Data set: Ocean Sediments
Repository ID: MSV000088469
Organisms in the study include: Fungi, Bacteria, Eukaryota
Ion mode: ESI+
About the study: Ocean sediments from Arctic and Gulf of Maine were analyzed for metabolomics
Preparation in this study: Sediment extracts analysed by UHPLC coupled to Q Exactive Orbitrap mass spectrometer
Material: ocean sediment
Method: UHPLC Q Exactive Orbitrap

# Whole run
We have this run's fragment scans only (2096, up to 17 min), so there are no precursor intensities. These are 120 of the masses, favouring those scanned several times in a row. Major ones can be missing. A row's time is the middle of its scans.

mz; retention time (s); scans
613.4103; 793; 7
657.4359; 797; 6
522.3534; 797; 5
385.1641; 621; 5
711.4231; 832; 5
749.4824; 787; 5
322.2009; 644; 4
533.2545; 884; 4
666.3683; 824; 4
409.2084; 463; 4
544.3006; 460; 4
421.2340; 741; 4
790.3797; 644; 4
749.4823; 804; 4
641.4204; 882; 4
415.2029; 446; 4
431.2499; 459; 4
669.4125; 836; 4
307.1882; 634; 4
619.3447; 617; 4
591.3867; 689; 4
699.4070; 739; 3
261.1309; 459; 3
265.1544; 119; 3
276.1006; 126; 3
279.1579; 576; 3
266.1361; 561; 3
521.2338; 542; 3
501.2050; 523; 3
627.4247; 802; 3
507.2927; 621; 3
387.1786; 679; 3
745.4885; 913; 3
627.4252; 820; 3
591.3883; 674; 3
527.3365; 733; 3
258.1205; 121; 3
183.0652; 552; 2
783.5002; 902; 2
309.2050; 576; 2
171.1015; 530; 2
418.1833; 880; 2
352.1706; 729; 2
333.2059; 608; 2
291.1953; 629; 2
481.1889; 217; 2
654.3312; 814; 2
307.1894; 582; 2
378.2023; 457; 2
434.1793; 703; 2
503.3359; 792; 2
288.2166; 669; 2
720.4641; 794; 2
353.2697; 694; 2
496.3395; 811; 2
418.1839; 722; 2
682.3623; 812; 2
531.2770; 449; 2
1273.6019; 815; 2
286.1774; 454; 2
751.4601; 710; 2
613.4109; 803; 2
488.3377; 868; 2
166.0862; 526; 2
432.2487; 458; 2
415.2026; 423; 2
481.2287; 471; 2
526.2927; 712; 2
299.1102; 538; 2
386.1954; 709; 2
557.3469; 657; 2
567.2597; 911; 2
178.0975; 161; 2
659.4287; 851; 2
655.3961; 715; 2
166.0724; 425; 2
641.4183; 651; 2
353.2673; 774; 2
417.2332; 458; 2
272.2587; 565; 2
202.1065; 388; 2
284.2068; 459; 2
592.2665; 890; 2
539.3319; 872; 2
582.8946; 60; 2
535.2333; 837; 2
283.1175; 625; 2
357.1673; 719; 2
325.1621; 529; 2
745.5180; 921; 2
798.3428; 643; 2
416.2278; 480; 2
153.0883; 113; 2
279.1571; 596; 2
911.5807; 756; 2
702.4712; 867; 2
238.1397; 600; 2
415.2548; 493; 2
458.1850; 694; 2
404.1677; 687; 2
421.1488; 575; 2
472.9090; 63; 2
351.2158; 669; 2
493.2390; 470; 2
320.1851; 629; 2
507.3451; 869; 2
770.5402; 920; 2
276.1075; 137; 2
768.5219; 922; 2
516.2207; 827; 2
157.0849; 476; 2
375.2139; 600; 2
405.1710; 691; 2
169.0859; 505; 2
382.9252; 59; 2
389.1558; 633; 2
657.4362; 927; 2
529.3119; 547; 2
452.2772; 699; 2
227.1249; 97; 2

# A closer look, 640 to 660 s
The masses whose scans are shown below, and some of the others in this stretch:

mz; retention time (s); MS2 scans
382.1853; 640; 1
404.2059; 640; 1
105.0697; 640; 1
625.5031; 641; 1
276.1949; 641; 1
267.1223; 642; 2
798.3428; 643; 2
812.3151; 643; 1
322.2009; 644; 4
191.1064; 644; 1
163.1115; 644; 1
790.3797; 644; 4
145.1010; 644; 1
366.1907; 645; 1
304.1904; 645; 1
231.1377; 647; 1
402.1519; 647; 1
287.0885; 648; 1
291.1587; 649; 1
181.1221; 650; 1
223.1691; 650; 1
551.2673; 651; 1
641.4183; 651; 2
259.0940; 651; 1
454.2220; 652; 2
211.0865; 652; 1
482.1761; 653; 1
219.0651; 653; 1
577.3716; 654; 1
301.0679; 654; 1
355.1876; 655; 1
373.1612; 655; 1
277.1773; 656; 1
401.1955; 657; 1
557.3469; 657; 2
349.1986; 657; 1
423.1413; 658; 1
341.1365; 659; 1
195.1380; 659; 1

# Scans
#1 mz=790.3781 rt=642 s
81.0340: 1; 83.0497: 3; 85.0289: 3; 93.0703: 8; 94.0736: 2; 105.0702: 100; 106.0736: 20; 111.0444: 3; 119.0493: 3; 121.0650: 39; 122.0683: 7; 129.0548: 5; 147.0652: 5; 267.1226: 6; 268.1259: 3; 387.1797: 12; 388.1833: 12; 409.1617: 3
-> Ion C44H56NO12+, likely [2M+NH4]+ of C22H26O6; structure open. This ion alone may not settle the call. (p = 0.80).
Peaks: 267.1226 C14H19O5+ | 147.0652 C6H11O4+ | 129.0548 C6H9O3+ | 121.0650 C8H9O+ | 105.0702 C8H9+ | 93.0703 C7H9+

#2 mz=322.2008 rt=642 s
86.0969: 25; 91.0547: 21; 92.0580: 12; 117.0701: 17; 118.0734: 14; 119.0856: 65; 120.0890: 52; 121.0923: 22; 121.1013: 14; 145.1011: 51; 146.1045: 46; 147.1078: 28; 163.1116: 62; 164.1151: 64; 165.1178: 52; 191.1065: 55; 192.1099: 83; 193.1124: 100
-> Ion formula C18H28NO4+; adduct and structure open. Much of the strong signal is not assigned to this ion.

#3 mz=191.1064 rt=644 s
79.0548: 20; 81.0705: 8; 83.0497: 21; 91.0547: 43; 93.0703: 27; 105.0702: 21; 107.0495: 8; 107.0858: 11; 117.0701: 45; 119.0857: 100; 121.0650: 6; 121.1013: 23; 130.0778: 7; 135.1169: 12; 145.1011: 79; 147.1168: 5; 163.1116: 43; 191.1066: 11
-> Ion formula C12H15O2+; adduct and structure open. (p = 1.00).
Peaks: 191.1066 C12H15O2+ precursor | 163.1116 C11H15O+ (loss of CO) | 147.1168 C11H15+ (loss of CO2) | 145.1011 C11H13+ (loss of CH2O2) | 135.1169 C10H15+ (loss of C2O2) | 121.1013 C9H13+ (loss of C3H2O2) | 121.0650 C8H9O+ (loss of C4H6O) | 119.0857 C9H11+ (loss of C3H4O2) | 117.0701 C9H9+ (loss of C3H6O2) | 107.0858 C8H11+ (loss of C4H4O2) | 107.0495 C7H7O+ (loss of C5H8O) | 105.0702 C8H9+ (loss of C4H6O2) | 93.0703 C7H9+ (loss of C5H6O2) | 91.0547 C7H7+ (loss of C5H8O2) | 83.0497 C5H7O+ (loss of C7H8O) | 81.0705 C6H9+ (loss of C6H6O2) | 79.0548 C6H7+ (loss of C6H8O2)

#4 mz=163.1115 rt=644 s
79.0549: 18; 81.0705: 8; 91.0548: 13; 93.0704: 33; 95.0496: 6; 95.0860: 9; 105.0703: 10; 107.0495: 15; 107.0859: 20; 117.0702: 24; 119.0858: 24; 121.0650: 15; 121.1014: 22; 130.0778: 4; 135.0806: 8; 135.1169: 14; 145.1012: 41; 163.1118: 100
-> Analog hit: Dihydrojasmonic Acid | CCCCCC1C(=O)CCC1CC(=O)O | [M+H-2H2O]+ | delta -14.0157 | -CH2. That gives C11H15O+. The formula is firmer than the structure.
Peaks: 163.1118 C11H15O+ precursor | 145.1012 C11H13+ (loss of H2O) | 135.1169 C10H15+ (loss of CO) | 135.0806 C9H11O+ (loss of C2H4) | 130.0778 C10H10+• | 121.1014 C9H13+ (loss of C2H2O) | 121.0650 C8H9O+ (loss of C3H6) | 119.0858 C9H11+ (loss of C2H4O) | 117.0702 C9H9+ (loss of C2H6O) | 107.0859 C8H11+ (loss of C3H4O) | 107.0495 C7H7O+ (loss of C4H8) | 105.0703 C8H9+ (loss of C3H6O) | 95.0860 C7H11+ (loss of C4H4O) | 95.0496 C6H7O+ (loss of C5H8) | 93.0704 C7H9+ (loss of C4H6O) | 91.0548 C7H7+ (loss of C4H8O) | 81.0705 C6H9+ (loss of C5H6O) | 79.0549 C6H7+ (loss of C5H8O)

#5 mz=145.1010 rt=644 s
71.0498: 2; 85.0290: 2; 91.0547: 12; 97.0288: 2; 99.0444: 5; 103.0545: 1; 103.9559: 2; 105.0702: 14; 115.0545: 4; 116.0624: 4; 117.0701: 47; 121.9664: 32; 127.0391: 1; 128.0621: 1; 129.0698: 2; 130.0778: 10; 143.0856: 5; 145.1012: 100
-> Ion formula C11H13+; adduct and structure open. Possibly formed in the source. (p = 1.00).
Peaks: 145.1012 C11H13+ precursor | 130.0778 C10H10+• | 117.0701 C9H9+ (loss of C2H4) | 115.0545 C9H7+ (loss of C2H6) | 105.0702 C8H9+ (loss of C3H4) | 91.0547 C7H7+ (loss of C4H6)

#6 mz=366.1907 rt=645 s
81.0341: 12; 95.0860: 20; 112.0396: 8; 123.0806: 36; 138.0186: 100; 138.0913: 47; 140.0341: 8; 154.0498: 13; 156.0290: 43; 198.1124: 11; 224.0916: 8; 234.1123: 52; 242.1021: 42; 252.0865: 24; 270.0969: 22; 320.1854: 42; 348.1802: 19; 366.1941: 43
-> [M+H]+ of C19H27NO6; a weak lead is Harzianic acid, CCCC=CC=CC(O)=C1C(=O)C(CC(O)(C(=O)O)C(C)C)N(C)C1=O or something close to it. (p = 0.51).
Peaks: 366.1941 C19H28NO6+ precursor | 348.1802 C19H26NO5+ (loss of H2O) | 320.1854 C18H26NO4+ (loss of CH2O2) | 270.0969 C12H16NO6+ (loss of C7H12) | 252.0865 C12H14NO5+ (loss of C7H14O) | 242.1021 C11H16NO5+ (loss of C8H12O) | 234.1123 C13H16NO3+ (loss of C6H12O3) | 224.0916 C11H14NO4+ (loss of C8H14O2) | 198.1124 C10H16NO3+ (loss of C9H12O3) | 156.0290 C6H6NO4+ | 154.0498 C7H8NO3+ | 140.0341 C6H6NO3+ | 138.0913 C8H12NO+ | 138.0186 C6H4NO3+ | 123.0806 C8H11O+ | 112.0396 C5H6NO2+ | 95.0860 C7H11+ | 81.0341 C5H5O+
Possible structures for C19H27NO6 [M+H]+ (probability): Harzianic acid, CCCC=CC=CC(O)=C1C(=O)C(CC(O)(C(=O)O)C(C)C)N(C)C1=O 0.27 | not listed 0.73

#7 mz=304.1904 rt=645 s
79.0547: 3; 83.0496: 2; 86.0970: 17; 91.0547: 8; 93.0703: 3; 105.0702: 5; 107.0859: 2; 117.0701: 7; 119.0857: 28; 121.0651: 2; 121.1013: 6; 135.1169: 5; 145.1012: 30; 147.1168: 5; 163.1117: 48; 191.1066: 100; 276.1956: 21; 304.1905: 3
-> Ion formula C18H26NO3+; adduct and structure open. (p = 0.98). Likely class: Carboxylic acids and derivatives.
Peaks: 304.1905 C18H26NO3+ precursor | 276.1956 C17H26NO2+ (loss of CO) | 191.1066 C12H15O2+ (loss of C6H11NO) | 163.1117 C11H15O+ (loss of C7H11NO2) | 147.1168 C11H15+ (loss of C7H11NO3) | 145.1012 C11H13+ (loss of C7H13NO3) | 135.1169 C10H15+ (loss of C8H11NO3) | 121.1013 C9H13+ (loss of C9H13NO3) | 119.0857 C9H11+ (loss of C9H15NO3) | 117.0701 C9H9+ (loss of C9H17NO3) | 105.0702 C8H9+ (loss of C10H17NO3) | 91.0547 C7H7+ | 86.0970 C5H12N+

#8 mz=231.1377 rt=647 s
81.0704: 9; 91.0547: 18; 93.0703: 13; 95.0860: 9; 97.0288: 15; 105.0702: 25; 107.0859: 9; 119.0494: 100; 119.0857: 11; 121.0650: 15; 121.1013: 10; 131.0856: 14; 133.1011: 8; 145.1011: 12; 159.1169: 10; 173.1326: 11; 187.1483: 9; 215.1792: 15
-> Ion formula C15H19O2+; adduct and structure open. (p = 0.99).
Peaks: 187.1483 C14H19+ (loss of CO2) | 173.1326 C13H17+ (loss of C2H2O2) | 159.1169 C12H15+ (loss of C3H4O2) | 145.1011 C11H13+ (loss of C4H6O2) | 133.1011 C10H13+ (loss of C5H6O2) | 131.0856 C10H11+ (loss of C5H8O2) | 121.1013 C9H13+ (loss of C6H6O2) | 121.0650 C8H9O+ (loss of C7H10O) | 119.0857 C9H11+ (loss of C6H8O2) | 119.0494 C8H7O+ (loss of C7H12O) | 107.0859 C8H11+ (loss of C7H8O2) | 105.0702 C8H9+ (loss of C7H10O2) | 97.0288 C5H5O2+ (loss of C10H14) | 95.0860 C7H11+ (loss of C8H8O2) | 93.0703 C7H9+ (loss of C8H10O2) | 91.0547 C7H7+ (loss of C8H12O2) | 81.0704 C6H9+ (loss of C9H10O2)

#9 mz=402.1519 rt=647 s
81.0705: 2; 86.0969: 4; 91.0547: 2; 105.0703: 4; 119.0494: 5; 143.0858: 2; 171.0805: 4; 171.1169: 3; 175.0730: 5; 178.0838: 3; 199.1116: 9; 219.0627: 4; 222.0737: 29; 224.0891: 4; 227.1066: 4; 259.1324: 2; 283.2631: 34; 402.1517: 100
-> Ion C19H25NNaO7+, likely [M+Na]+ of C19H25NO7; structure open. This ion alone may not settle the call. (p = 0.82).
Peaks: 402.1517 C19H25NNaO7+ precursor | 227.1066 C15H15O2+ (loss of C4H10NNaO5) | 224.0891 C9H15NNaO4+ (loss of C10H10O3) | 222.0737 C9H13NNaO4+ (loss of C10H12O3) | 219.0627 C10H12NaO4+ (loss of C9H13NO3) | 199.1116 C14H15O+ | 178.0838 C8H13NNaO2+ | 175.0730 C9H12NaO2+ | 171.1169 C13H15+ | 171.0805 C12H11O+ | 143.0858 C11H11+ | 119.0494 C8H7O+ | 105.0703 C8H9+ | 91.0547 C7H7+ | 86.0969 C5H12N+ | 81.0705 C6H9+

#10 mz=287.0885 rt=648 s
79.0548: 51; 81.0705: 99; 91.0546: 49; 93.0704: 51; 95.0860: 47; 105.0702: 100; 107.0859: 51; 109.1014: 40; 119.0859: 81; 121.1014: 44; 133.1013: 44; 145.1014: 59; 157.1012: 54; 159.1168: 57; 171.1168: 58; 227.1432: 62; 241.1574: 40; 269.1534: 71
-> By mass alone: 159.1168 C12H15+, 157.1012 C12H13+, 145.1014 C11H13+, 133.1013 C10H13+, 121.1014 C9H13+, 119.0859 C9H11+, 109.1014 C8H13+, 107.0859 C8H11+, 105.0702 C8H9+, 95.0860 C7H11+, 93.0704 C7H9+, 91.0546 C7H7+, 81.0705 C6H9+, 79.0548 C6H7+. Commonly read as 91.0546 (benzyl or tropylium), though other structures fit.

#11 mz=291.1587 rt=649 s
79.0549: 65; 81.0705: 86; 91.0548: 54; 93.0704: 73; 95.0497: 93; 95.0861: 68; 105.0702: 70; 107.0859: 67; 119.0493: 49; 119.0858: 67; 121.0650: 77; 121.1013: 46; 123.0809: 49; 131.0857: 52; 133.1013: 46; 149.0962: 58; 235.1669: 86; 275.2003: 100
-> By mass alone: 149.0962 C10H13O+, 133.1013 C10H13+, 131.0857 C10H11+, 123.0809 C8H11O+, 121.1013 C9H13+, 121.0650 C8H9O+, 119.0858 C9H11+, 107.0859 C8H11+, 105.0702 C8H9+, 95.0861 C7H11+, 95.0497 C6H7O+, 93.0704 C7H9+, 91.0548 C7H7+, 81.0705 C6H9+, 79.0549 C6H7+. Commonly read as 91.0548 (benzyl or tropylium), though other structures fit.

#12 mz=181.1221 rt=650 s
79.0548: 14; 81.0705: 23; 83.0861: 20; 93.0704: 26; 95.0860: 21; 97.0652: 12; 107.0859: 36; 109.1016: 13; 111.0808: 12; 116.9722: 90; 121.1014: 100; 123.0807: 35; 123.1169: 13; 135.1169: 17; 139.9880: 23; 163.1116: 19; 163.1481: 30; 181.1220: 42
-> Ion C11H17O2+, likely [M+H]+ of C11H16O2; structure open. (p = 0.75).
Peaks: 181.1220 C11H17O2+ precursor | 163.1116 C11H15O+ (loss of H2O) | 135.1169 C10H15+ (loss of CH2O2) | 123.1169 C9H15+ (loss of C2H2O2) | 123.0807 C8H11O+ (loss of C3H6O) | 121.1014 C9H13+ (loss of C2H4O2) | 111.0808 C7H11O+ (loss of C4H6O) | 109.1016 C8H13+ (loss of C3H4O2) | 107.0859 C8H11+ (loss of C3H6O2) | 97.0652 C6H9O+ (loss of C5H8O) | 95.0860 C7H11+ (loss of C4H6O2) | 93.0704 C7H9+ (loss of C4H8O2) | 83.0861 C6H11+ (loss of C5H6O2) | 81.0705 C6H9+ (loss of C5H8O2) | 79.0548 C6H7+ (loss of C5H10O2)
Possible structures for C11H16O2 [M+H]+ (probability): Dihydroactinidiolide, CC1(C)CCCC2(C)OC(=O)C=C12 0.11 | not listed 0.89

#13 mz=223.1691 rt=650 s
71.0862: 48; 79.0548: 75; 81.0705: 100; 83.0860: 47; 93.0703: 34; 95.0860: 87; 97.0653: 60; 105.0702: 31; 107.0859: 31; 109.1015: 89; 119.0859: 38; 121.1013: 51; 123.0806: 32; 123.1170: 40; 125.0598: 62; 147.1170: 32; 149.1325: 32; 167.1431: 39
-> Ion C14H23O2+, likely [M+H]+ of C14H22O2; structure open. (p = 0.84).
Peaks: 167.1431 C11H19O+ (loss of C3H4O) | 149.1325 C11H17+ (loss of C3H6O2) | 147.1170 C11H15+ (loss of C3H8O2) | 125.0598 C7H9O2+ (loss of C7H14) | 123.1170 C9H15+ (loss of C5H8O2) | 123.0806 C8H11O+ (loss of C6H12O) | 121.1013 C9H13+ (loss of C5H10O2) | 119.0859 C9H11+ (loss of C5H12O2) | 109.1015 C8H13+ (loss of C6H10O2) | 107.0859 C8H11+ (loss of C6H12O2) | 105.0702 C8H9+ (loss of C6H14O2) | 97.0653 C6H9O+ (loss of C8H14O) | 95.0860 C7H11+ (loss of C7H12O2) | 93.0703 C7H9+ (loss of C7H14O2) | 83.0860 C6H11+ (loss of C8H12O2) | 81.0705 C6H9+ (loss of C8H14O2) | 79.0548 C6H7+ (loss of C8H16O2) | 71.0862 C5H11+ (loss of C9H12O2)

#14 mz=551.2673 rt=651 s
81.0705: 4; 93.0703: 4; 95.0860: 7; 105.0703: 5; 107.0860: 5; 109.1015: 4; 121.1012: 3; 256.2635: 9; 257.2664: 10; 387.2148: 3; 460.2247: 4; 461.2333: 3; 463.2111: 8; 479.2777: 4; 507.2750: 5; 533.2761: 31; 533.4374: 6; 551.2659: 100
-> By mass alone: 121.1012 C9H13+, 109.1015 C8H13+, 107.0860 C8H11+, 105.0703 C8H9+, 95.0860 C7H11+, 93.0703 C7H9+, 81.0705 C6H9+.

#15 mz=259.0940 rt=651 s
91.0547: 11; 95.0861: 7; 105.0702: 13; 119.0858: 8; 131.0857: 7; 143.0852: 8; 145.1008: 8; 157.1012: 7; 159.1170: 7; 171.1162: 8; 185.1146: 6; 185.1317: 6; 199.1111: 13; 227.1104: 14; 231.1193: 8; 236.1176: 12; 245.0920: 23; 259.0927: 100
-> By mass alone: 159.1170 C12H15+, 157.1012 C12H13+, 131.0857 C10H11+, 119.0858 C9H11+, 105.0702 C8H9+, 95.0861 C7H11+, 91.0547 C7H7+. Commonly read as 91.0547 (benzyl or tropylium), though other structures fit.

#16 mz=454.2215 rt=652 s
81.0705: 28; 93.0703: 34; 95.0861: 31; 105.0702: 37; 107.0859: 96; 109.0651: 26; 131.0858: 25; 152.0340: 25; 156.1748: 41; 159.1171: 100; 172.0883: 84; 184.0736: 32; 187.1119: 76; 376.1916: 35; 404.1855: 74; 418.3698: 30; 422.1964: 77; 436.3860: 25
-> Formula candidates: C26H32NO6+ 0.42. Neutral losses: CH4O to 422.1964. By mass alone: 159.1171 C12H15+, 156.1748 C10H22N+, 131.0858 C10H11+, 109.0651 C7H9O+, 107.0859 C8H11+, 105.0702 C8H9+, 95.0861 C7H11+, 93.0703 C7H9+, 81.0705 C6H9+.

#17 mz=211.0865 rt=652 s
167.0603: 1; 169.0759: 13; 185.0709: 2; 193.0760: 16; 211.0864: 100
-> [M+H]+ of C13H10N2O, probably 1-acetyl beta carboline, CC(=O)c1nccc2c1[nH]c1ccccc12. (p = 0.74).
Peaks: 211.0864 C13H11N2O+ precursor | 193.0760 C13H9N2+ (loss of H2O) | 185.0709 C11H9N2O+ (loss of C2H2) | 169.0759 C11H9N2+ (loss of C2H2O) | 167.0603 C11H7N2+ (loss of C2H4O)
Possible structures for C13H10N2O [M+H]+ (probability): 1-acetyl beta carboline, CC(=O)c1nccc2c1[nH]c1ccccc12 0.74 | 1-(9H-pyrido[3,4-b]indol-4-yl)ethanone, CC(=O)c1cncc2[nH]c3ccccc3c12 0.05 | not listed 0.21

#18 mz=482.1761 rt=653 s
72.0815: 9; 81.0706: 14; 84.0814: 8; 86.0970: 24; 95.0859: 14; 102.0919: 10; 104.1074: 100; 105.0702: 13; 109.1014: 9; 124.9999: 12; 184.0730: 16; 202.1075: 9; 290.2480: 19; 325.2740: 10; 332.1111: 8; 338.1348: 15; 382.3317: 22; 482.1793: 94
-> By mass alone: 109.1014 C8H13+, 105.0702 C8H9+, 104.1074 C5H14NO+, 102.0919 C5H12NO+, 95.0859 C7H11+, 86.0970 C5H12N+, 84.0814 C5H10N+. Commonly read as 104.1074 (choline), though other structures fit.

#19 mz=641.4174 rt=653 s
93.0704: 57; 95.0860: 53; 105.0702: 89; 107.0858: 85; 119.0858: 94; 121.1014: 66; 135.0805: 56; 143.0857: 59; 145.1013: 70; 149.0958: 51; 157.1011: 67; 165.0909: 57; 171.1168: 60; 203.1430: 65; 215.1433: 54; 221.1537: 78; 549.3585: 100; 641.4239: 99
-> Ion C42H57O5+, likely [M+H]+ of C42H56O5; structure open. (p = 0.74).
Peaks: 641.4239 C42H57O5+ precursor | 549.3585 C35H49O5+ (loss of C7H8) | 221.1537 C14H21O2+ | 215.1433 C15H19O+ | 203.1430 C14H19O+ | 171.1168 C13H15+ | 165.0909 C10H13O2+ | 157.1011 C12H13+ | 149.0958 C10H13O+ | 145.1013 C11H13+ | 143.0857 C11H11+ | 135.0805 C9H11O+ | 121.1014 C9H13+ | 119.0858 C9H11+ | 107.0858 C8H11+ | 105.0702 C8H9+ | 95.0860 C7H11+ | 93.0704 C7H9+

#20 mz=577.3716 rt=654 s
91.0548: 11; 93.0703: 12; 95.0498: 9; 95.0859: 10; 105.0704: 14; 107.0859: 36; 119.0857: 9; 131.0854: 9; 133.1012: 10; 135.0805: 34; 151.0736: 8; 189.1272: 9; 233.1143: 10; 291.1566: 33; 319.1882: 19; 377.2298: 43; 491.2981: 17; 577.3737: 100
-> By mass alone: 135.0805 C9H11O+, 133.1012 C10H13+, 131.0854 C10H11+, 119.0857 C9H11+, 107.0859 C8H11+, 105.0704 C8H9+, 95.0859 C7H11+, 95.0498 C6H7O+, 93.0703 C7H9+, 91.0548 C7H7+. Commonly read as 91.0548 (benzyl or tropylium), though other structures fit.

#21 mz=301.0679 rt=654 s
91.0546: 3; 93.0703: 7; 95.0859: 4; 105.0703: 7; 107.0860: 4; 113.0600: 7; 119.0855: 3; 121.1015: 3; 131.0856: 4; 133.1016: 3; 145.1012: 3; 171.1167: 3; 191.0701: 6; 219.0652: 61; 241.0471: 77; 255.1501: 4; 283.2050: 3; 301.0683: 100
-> Ion C14H14NaO6+, likely [M+Na]+ of C14H14O6; structure open. (p = 1.00).
Peaks: 301.0683 C14H14NaO6+ precursor | 241.0471 C12H10NaO4+ (loss of C2H4O2) | 219.0652 C12H11O4+ (loss of C2H3NaO2) | 191.0701 C11H11O3+ (loss of C3H3NaO3) | 131.0856 C10H11+ (loss of C4H3NaO6) | 113.0600 C6H9O2+ (loss of C8H5NaO4) | 107.0860 C8H11+ (loss of C6H3NaO6) | 105.0703 C8H9+ (loss of C6H5NaO6) | 95.0859 C7H11+ | 93.0703 C7H9+ | 91.0546 C7H7+

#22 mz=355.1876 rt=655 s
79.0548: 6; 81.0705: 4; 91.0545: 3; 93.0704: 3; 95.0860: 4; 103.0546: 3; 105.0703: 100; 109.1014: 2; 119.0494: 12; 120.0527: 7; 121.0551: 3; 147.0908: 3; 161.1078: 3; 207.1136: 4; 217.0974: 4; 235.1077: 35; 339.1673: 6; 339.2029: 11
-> Tentative composition C20H28NaO4+. The call may need more than this one scan. (p = 0.64).
Peaks: 119.0494 C8H7O+ | 105.0703 C8H9+ | 95.0860 C7H11+ | 81.0705 C6H9+ | 79.0548 C6H7+

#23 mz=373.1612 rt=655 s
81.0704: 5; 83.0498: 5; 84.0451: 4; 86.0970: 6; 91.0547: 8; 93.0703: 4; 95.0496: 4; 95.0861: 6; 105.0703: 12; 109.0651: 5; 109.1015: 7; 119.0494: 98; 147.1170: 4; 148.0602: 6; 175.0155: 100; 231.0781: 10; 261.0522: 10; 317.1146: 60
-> By mass alone: 109.1015 C8H13+, 105.0703 C8H9+, 95.0861 C7H11+, 91.0547 C7H7+, 86.0970 C5H12N+.

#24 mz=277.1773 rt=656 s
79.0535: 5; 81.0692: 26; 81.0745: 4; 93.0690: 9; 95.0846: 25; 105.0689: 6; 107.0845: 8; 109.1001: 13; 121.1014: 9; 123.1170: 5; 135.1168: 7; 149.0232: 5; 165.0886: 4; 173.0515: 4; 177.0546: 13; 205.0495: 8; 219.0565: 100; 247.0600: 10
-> Tentative composition C15H26NaO3+. This ion alone may not settle the call. Much of the strong signal is not assigned to this ion.

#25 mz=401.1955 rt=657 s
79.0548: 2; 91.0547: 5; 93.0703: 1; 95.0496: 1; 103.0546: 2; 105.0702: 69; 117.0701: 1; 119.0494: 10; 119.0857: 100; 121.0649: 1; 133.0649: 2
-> [M+H]+ of C23H28O6; a weak lead is CCc1ccc(C2OC3COC(c4ccc(C)cc4)OC3C(C(O)CO)O2)cc1 or something close to it. (p = 0.51).
Peaks: 119.0857 C9H11+ | 119.0494 C8H7O+ | 105.0702 C8H9+ | 91.0547 C7H7+
Possible structures for C23H28O6 [M+H]+ (probability): CCc1ccc(C2OC3COC(c4ccc(C)cc4)OC3C(C(O)CO)O2)cc1 0.18 | CCc1ccc(C2OCC3OC(c4ccc(C)cc4)OC(C(O)CO)C3O2)cc1 0.13 | Cc1ccc(C2OCC3OC(c4ccc(C)c(C)c4)OC(C(O)CO)C3O2)cc1 0.10 | Cc1ccc(C2OC3COC(c4ccc(C)c(C)c4)OC3C(C(O)CO)O2)cc1 0.06 | not listed 0.53

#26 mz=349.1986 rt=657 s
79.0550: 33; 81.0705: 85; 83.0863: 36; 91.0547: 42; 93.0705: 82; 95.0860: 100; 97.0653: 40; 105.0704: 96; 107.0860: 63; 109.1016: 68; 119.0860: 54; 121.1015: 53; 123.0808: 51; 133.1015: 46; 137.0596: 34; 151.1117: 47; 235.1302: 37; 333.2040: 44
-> Formula candidates: C18H30NaO5+ 0.17. By mass alone: 151.1117 C10H15O+, 133.1015 C10H13+, 123.0808 C8H11O+, 121.1015 C9H13+, 119.0860 C9H11+, 109.1016 C8H13+, 107.0860 C8H11+, 105.0704 C8H9+, 97.0653 C6H9O+, 95.0860 C7H11+, 93.0705 C7H9+, 91.0547 C7H7+, 81.0705 C6H9+. Commonly read as 91.0547 (benzyl or tropylium), though other structures fit.

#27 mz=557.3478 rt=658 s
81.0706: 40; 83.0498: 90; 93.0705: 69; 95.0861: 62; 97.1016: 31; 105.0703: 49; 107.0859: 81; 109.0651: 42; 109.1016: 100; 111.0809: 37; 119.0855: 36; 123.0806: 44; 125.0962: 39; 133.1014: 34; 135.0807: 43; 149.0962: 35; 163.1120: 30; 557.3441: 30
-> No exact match. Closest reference: carbenoxolone, CC1(C(=O)O)CCC2(C)CCC3(C)C(=CC(=O)C4C5(C)CCC(OC(=O)CCC(=O)O)C(C)(C)C5CCC43C)C2C1 ([M+H]+ 571.3629), shifted by -14.0157 (-CH2). That gives C33H48O7 ([M+H]+). Treat the relationship as a lead only.
Peaks: 557.3441 C33H49O7+ precursor | 163.1120 C11H15O+ | 149.0962 C10H13O+ | 135.0807 C9H11O+ | 133.1014 C10H13+ | 125.0962 C8H13O+ | 123.0806 C8H11O+ | 119.0855 C9H11+ | 109.1016 C8H13+ | 109.0651 C7H9O+ | 107.0859 C8H11+ | 105.0703 C8H9+ | 95.0861 C7H11+ | 93.0705 C7H9+ | 83.0498 C5H7O+ | 81.0706 C6H9+

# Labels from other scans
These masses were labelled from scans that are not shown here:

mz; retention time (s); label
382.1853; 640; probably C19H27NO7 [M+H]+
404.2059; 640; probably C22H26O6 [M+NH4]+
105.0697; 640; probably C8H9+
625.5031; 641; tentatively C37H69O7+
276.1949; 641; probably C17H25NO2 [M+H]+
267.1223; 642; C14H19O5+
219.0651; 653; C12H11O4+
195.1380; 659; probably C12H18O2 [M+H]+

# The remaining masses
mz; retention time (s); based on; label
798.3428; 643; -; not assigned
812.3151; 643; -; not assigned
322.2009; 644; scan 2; probably C18H28NO4+ (the spectrum may be mixed)
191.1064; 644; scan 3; C12H15O2+
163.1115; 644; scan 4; C11H15O+
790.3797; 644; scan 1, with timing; probably [2M+NH4]+ of the molecule that gives 404.2059 (C22H26O6)
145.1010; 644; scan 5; C11H13+
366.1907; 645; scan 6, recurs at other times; tentatively Harzianic acid or an isomer, C19H27NO6 [M+H]+ (perhaps background, or a peak's tail)
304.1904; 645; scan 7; C18H26NO3+
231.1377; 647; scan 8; C15H19O2+
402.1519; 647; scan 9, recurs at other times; probably C19H25NO7 [M+Na]+ (perhaps background, or a peak's tail)
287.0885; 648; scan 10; not assigned
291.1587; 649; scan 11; not assigned
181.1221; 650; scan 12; probably C11H16O2 [M+H]+
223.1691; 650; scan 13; probably C14H22O2 [M+H]+
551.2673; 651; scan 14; not assigned
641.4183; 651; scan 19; probably C42H56O5 [M+H]+
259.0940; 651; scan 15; not assigned
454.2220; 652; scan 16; not assigned
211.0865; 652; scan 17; likely 1-acetyl beta carboline, C13H10N2O [M+H]+
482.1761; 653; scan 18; not assigned
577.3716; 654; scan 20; not assigned
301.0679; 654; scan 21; probably C14H14O6 [M+Na]+
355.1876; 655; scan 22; tentatively C20H28NaO4+
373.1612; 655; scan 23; not assigned
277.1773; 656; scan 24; tentatively C15H26NaO3+ (the spectrum may be mixed)
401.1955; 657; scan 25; tentatively CCc1ccc(C2OC3COC(c4ccc(C)cc4)OC3C(C(O)CO)O2)cc1 or an isomer, C23H28O6 [M+H]+
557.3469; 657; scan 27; probably C33H48O7 [M+H]+
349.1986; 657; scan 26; not assigned
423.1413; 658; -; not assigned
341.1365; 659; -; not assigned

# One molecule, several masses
- At 640 s, 2 masses probably come from one molecule, C22H26O6: 404.2059 [M+NH4]+ and 790.3797 [2M+NH4]+.